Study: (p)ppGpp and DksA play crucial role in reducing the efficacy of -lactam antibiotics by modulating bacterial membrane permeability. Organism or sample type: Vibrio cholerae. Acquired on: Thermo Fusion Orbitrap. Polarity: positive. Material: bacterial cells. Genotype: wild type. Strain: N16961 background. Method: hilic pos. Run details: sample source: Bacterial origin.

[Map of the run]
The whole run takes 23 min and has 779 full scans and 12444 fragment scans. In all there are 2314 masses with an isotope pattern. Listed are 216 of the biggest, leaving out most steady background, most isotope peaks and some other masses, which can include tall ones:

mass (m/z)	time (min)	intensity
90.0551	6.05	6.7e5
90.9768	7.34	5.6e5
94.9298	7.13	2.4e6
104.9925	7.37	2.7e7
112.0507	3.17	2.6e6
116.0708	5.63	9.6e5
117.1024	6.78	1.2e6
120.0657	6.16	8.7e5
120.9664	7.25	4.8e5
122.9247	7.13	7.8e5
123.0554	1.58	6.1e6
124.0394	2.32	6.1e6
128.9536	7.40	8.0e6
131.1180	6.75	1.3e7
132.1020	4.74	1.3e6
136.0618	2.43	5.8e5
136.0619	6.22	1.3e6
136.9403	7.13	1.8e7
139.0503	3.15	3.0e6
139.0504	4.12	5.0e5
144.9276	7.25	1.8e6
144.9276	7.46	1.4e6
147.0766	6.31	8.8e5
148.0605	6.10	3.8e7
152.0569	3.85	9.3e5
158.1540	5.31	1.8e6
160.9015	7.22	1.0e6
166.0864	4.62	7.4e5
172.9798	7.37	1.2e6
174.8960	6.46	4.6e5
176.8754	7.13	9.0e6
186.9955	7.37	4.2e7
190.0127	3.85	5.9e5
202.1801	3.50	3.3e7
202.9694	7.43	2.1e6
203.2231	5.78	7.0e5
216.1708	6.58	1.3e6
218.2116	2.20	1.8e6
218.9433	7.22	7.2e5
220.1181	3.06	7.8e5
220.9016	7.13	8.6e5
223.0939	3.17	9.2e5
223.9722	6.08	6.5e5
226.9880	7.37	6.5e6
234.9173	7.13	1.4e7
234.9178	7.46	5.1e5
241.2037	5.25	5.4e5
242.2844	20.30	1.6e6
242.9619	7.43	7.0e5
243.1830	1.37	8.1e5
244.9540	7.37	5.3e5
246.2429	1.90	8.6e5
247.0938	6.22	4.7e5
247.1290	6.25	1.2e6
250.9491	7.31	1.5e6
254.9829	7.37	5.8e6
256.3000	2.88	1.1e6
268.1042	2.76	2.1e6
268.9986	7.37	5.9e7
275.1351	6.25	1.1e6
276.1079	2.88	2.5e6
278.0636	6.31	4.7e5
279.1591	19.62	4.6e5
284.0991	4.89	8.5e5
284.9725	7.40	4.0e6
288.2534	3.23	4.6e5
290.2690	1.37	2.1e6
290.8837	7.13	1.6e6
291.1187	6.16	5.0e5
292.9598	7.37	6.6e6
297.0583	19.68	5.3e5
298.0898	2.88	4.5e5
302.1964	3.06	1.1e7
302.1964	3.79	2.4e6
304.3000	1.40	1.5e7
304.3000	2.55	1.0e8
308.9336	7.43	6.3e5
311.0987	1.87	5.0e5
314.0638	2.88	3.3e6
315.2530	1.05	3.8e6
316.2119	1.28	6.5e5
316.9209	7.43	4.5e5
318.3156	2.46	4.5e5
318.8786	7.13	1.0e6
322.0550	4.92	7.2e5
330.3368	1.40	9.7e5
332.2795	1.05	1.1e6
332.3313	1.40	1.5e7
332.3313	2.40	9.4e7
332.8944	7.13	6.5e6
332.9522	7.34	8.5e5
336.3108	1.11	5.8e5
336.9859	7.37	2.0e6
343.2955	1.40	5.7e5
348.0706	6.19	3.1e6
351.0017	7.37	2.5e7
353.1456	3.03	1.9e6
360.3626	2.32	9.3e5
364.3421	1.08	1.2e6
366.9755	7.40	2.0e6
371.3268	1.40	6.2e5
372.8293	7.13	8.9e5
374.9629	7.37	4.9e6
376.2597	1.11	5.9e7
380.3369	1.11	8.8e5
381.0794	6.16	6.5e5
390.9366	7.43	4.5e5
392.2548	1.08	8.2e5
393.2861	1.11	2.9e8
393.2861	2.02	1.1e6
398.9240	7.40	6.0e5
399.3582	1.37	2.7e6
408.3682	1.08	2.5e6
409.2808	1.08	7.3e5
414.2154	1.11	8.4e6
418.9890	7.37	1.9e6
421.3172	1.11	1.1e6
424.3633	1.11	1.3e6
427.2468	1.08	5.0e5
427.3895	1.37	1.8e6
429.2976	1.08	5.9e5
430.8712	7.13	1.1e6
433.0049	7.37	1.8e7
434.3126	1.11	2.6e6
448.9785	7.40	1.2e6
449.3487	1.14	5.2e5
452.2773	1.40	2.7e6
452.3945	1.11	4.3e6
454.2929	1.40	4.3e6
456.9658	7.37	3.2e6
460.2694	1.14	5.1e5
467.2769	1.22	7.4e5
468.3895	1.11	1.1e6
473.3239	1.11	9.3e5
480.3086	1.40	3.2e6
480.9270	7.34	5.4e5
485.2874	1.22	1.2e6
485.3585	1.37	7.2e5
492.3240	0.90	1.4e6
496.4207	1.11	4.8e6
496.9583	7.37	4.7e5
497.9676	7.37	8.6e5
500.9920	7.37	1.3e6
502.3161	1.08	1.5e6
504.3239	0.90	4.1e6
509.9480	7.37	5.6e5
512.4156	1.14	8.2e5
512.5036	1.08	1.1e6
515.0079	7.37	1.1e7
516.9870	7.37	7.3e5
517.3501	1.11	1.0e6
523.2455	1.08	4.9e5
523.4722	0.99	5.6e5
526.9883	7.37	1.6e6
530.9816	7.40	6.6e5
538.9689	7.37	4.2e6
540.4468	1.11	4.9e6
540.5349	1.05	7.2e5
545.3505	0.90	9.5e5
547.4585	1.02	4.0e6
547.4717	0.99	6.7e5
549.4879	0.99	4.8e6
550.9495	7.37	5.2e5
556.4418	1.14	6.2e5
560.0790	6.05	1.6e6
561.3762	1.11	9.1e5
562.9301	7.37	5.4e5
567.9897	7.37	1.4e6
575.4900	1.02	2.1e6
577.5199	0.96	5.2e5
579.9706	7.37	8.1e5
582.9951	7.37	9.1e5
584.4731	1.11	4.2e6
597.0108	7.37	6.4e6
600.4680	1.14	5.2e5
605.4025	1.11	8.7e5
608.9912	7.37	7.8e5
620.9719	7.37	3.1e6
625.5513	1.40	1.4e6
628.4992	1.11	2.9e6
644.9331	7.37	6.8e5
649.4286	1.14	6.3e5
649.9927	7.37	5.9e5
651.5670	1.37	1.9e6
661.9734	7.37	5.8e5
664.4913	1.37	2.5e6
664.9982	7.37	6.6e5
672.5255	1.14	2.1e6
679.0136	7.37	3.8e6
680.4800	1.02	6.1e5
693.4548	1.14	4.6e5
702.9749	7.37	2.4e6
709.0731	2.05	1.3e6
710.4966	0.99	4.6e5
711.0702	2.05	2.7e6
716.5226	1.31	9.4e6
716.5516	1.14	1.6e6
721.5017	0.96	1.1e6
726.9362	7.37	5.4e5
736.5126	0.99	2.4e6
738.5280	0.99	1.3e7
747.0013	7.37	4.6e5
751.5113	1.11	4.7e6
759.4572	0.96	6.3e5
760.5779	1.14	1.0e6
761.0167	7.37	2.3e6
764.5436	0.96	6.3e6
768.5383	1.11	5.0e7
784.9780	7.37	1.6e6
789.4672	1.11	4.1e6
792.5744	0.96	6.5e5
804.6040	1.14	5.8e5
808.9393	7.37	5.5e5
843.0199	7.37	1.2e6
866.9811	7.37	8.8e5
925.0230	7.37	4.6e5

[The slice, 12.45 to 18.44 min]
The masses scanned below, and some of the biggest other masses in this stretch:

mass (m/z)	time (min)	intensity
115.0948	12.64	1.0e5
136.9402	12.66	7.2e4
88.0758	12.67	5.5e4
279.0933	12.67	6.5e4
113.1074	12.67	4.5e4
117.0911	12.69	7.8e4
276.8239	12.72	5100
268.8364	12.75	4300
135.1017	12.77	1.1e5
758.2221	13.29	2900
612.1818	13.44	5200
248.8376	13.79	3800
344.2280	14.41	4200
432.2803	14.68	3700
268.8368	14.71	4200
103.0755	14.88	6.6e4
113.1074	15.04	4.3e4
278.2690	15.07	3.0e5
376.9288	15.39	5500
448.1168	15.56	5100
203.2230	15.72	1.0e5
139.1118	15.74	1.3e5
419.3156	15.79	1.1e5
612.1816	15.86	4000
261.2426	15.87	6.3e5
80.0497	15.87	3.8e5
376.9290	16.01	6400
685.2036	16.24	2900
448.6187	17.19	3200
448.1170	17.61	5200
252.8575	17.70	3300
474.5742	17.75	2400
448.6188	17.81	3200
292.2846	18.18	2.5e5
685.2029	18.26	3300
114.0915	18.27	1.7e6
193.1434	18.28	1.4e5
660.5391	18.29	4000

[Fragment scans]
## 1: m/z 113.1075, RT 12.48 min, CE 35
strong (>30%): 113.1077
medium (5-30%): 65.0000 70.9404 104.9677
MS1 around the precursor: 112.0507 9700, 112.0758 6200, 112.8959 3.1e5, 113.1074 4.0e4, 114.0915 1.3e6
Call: Ion formula probably C6H13N2+. The spectrum may be mixed.

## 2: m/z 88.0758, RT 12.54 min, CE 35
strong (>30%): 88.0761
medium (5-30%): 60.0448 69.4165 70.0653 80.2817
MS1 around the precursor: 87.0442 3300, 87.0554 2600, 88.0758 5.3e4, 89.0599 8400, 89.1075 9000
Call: Likely formula C4H9NO ([M+H]+, ion C4H10NO+).

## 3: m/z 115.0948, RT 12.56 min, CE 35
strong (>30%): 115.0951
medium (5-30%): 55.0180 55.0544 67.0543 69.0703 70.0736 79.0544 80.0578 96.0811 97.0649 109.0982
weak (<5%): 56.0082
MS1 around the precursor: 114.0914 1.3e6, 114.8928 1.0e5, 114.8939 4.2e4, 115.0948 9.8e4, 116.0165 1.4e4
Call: Tentatively Caprolactam, OC1=NCCCCC1 (C6H11NO, [M+H]+). The selected precursor is its M+1 isotope peak. The spectrum may be mixed.

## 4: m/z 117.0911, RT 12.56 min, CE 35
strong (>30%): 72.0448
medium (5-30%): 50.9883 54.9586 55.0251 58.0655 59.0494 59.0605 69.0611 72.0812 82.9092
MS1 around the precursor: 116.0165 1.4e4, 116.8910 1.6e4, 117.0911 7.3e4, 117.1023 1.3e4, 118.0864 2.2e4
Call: Likely formula C6H12O2 ([M+H]+, ion C6H13O2+). Much of the strong signal is not assigned to this ion.

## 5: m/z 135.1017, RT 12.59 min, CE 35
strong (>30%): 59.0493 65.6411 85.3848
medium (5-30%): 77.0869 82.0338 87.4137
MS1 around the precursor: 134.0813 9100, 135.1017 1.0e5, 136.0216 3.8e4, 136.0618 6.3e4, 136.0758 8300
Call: Likely formula C6H14O3 ([M+H]+, ion C6H15O3+). Much of the strong signal is not assigned to this ion.

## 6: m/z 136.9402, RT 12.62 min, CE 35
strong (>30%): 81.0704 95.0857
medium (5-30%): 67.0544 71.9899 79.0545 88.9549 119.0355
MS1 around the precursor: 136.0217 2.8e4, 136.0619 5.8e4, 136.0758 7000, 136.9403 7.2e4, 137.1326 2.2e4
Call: Unknown.

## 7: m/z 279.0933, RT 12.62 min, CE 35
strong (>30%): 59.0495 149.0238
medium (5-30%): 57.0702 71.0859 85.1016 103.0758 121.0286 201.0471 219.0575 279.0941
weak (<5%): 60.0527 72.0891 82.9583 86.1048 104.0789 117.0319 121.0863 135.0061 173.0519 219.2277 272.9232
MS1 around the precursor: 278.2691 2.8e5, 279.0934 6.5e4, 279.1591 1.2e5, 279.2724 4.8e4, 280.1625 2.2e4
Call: Ion formula probably C18H16OP+. Much of the strong signal is not assigned to this ion. The spectrum may be mixed.

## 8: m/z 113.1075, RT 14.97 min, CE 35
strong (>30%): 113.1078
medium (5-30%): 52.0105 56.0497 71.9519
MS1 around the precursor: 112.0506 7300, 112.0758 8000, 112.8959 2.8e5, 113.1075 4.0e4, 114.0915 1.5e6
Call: Likely formula C6H12N2 ([M+H]+, ion C6H13N2+). The spectrum may be mixed.

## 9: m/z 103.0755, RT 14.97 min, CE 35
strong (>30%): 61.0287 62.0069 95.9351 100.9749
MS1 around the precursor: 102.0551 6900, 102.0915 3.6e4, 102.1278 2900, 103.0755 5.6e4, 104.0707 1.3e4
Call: Ion formula C5H11O2+; adduct and structure open. Possibly formed in the source. Much of the strong signal is not assigned to this ion.

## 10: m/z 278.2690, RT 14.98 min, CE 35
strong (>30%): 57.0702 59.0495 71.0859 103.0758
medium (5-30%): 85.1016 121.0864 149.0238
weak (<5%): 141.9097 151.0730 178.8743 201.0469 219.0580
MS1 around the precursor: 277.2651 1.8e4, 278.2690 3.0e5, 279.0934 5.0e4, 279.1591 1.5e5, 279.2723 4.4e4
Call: [M+NH4]+ of C15H32O3; a weak lead is 1-[2-(2-methoxyethoxy)ethoxy]decane, CCCCCCCCCCOCCOCCOC or something close to it. Class: Organooxygen compounds.

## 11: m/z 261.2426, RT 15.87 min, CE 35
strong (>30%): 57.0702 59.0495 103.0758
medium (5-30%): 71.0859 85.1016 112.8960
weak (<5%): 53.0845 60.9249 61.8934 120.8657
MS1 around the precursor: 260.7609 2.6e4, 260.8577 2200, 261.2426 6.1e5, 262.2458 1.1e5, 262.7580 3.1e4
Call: Likely formula C15H32O3 ([M+H]+, ion C15H33O3+). Class: Organooxygen compounds.
Ranked candidates for C15H32O3 [M+H]+:
- 1-[2-(2-methoxyethoxy)ethoxy]decane, CCCCCCCCCCOCCOCCOC (0.45)
- other (0.55)

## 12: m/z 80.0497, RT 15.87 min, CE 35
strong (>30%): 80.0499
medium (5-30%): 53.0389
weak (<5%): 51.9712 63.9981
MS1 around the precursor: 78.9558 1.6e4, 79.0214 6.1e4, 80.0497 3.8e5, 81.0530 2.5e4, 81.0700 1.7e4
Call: Ion formula C5H6N+; adduct and structure open. Possibly formed in the source.

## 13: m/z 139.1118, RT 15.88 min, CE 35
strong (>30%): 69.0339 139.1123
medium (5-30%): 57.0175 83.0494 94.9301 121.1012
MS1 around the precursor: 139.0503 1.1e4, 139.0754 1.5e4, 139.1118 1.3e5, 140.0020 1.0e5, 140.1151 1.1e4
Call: Ion formula C9H15O+; adduct and structure open.

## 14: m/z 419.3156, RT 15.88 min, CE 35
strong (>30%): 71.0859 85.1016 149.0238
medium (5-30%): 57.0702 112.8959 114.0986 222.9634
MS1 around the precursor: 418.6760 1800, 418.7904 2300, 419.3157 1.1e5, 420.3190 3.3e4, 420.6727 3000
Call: Precursor ion composition C26H43O4+; no structure assigned.

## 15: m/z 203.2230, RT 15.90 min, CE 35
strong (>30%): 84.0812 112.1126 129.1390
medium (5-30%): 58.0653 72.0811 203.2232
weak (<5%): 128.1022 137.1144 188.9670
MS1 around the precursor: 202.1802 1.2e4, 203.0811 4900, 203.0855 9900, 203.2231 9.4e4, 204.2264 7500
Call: Putatively Spermine (C10H26N4, [M+H]+): C(CCCNCCCN)NCCCN. Class: Organic nitrogen compounds > Organonitrogen compounds.

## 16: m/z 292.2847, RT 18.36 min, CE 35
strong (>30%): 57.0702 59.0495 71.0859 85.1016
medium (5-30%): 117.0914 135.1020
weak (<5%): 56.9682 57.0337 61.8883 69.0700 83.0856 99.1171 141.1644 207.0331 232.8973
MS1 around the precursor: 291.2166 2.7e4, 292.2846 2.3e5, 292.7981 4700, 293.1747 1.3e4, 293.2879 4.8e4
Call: Likely formula C16H34O3 ([M+NH4]+, ion C16H38NO3+).

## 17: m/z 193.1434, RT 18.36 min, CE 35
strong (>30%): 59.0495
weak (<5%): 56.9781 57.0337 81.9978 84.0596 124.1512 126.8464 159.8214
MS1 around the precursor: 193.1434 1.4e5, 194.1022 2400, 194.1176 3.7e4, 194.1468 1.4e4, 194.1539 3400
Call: Ion formula C9H21O4+; adduct and structure open.
Ranked candidates for C9H20O4 [M+H]+:
- 3-[3-(3-hydroxypropoxy)propoxy]propan-1-ol, OCCCOCCCOCCCO (0.14)
- CC(CO)OCCCOCCCO (in silico) (0.05)
- CCOCCC(OCC)OCCO (in silico) (0.04)
- 2-[2-(1-hydroxypropan-2-yloxy)propoxy]propan-1-ol, CC(CO)OCC(C)OC(C)CO (0.03)
- other (0.74)

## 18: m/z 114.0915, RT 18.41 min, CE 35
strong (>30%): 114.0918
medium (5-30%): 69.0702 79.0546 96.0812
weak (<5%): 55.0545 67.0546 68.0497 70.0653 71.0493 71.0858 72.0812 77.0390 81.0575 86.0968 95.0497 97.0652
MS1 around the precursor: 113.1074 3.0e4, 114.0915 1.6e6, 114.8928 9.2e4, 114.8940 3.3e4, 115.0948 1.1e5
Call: Ion formula C6H12NO+; adduct and structure open.

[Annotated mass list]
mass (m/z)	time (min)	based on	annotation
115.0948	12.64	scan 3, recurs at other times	perhaps an isotope peak of C6H12NO+ (perhaps background, or a peak's tail)
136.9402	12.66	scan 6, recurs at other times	unknown (perhaps background, or a peak's tail)
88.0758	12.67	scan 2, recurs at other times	probably C4H9NO [M+H]+ (perhaps background, or a peak's tail)
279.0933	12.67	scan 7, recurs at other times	tentatively C18H16OP+ (the spectrum may be mixed) (perhaps background, or a peak's tail)
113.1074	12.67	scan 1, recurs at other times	tentatively C6H13N2+ (the spectrum may be mixed) (perhaps background, or a peak's tail)
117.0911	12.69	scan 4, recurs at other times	probably C6H12O2 [M+H]+ (the spectrum may be mixed) (perhaps background, or a peak's tail)
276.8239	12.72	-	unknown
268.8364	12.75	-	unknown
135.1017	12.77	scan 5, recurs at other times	probably C6H14O3 [M+H]+ (the spectrum may be mixed) (perhaps background, or a peak's tail)
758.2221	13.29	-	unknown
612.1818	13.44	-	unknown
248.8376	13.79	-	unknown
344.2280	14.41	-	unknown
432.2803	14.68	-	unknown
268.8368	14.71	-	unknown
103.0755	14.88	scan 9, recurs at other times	probably C5H11O2+ (the spectrum may be mixed) (perhaps background, or a peak's tail)
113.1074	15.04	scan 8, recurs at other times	probably C6H12N2 [M+H]+ (the spectrum may be mixed) (perhaps background, or a peak's tail)
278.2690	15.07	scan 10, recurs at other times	tentatively 1-[2-(2-methoxyethoxy)ethoxy]decane or an isomer, C15H32O3 [M+NH4]+, usually a lab contaminant (perhaps background, or a peak's tail)
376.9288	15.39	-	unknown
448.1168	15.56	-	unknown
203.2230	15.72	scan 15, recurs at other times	putatively Spermine, C10H26N4 [M+H]+ (perhaps background, or a peak's tail)
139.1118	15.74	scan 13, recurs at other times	C9H15O+ (perhaps background, or a peak's tail)
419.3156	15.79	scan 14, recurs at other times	C26H43O4+ (perhaps background, or a peak's tail)
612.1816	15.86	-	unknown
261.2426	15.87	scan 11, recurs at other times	probably C15H32O3 [M+H]+ (perhaps background, or a peak's tail)
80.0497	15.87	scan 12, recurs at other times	C5H6N+ (perhaps background, or a peak's tail)
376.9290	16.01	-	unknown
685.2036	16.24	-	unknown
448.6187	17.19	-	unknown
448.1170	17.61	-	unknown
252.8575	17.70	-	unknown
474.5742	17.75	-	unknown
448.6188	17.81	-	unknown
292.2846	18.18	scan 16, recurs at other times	probably C16H34O3 [M+NH4]+ (perhaps background, or a peak's tail)
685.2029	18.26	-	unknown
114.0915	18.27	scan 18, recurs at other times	C6H12NO+ (perhaps background, or a peak's tail)
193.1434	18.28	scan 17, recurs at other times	C9H21O4+ (perhaps background, or a peak's tail)
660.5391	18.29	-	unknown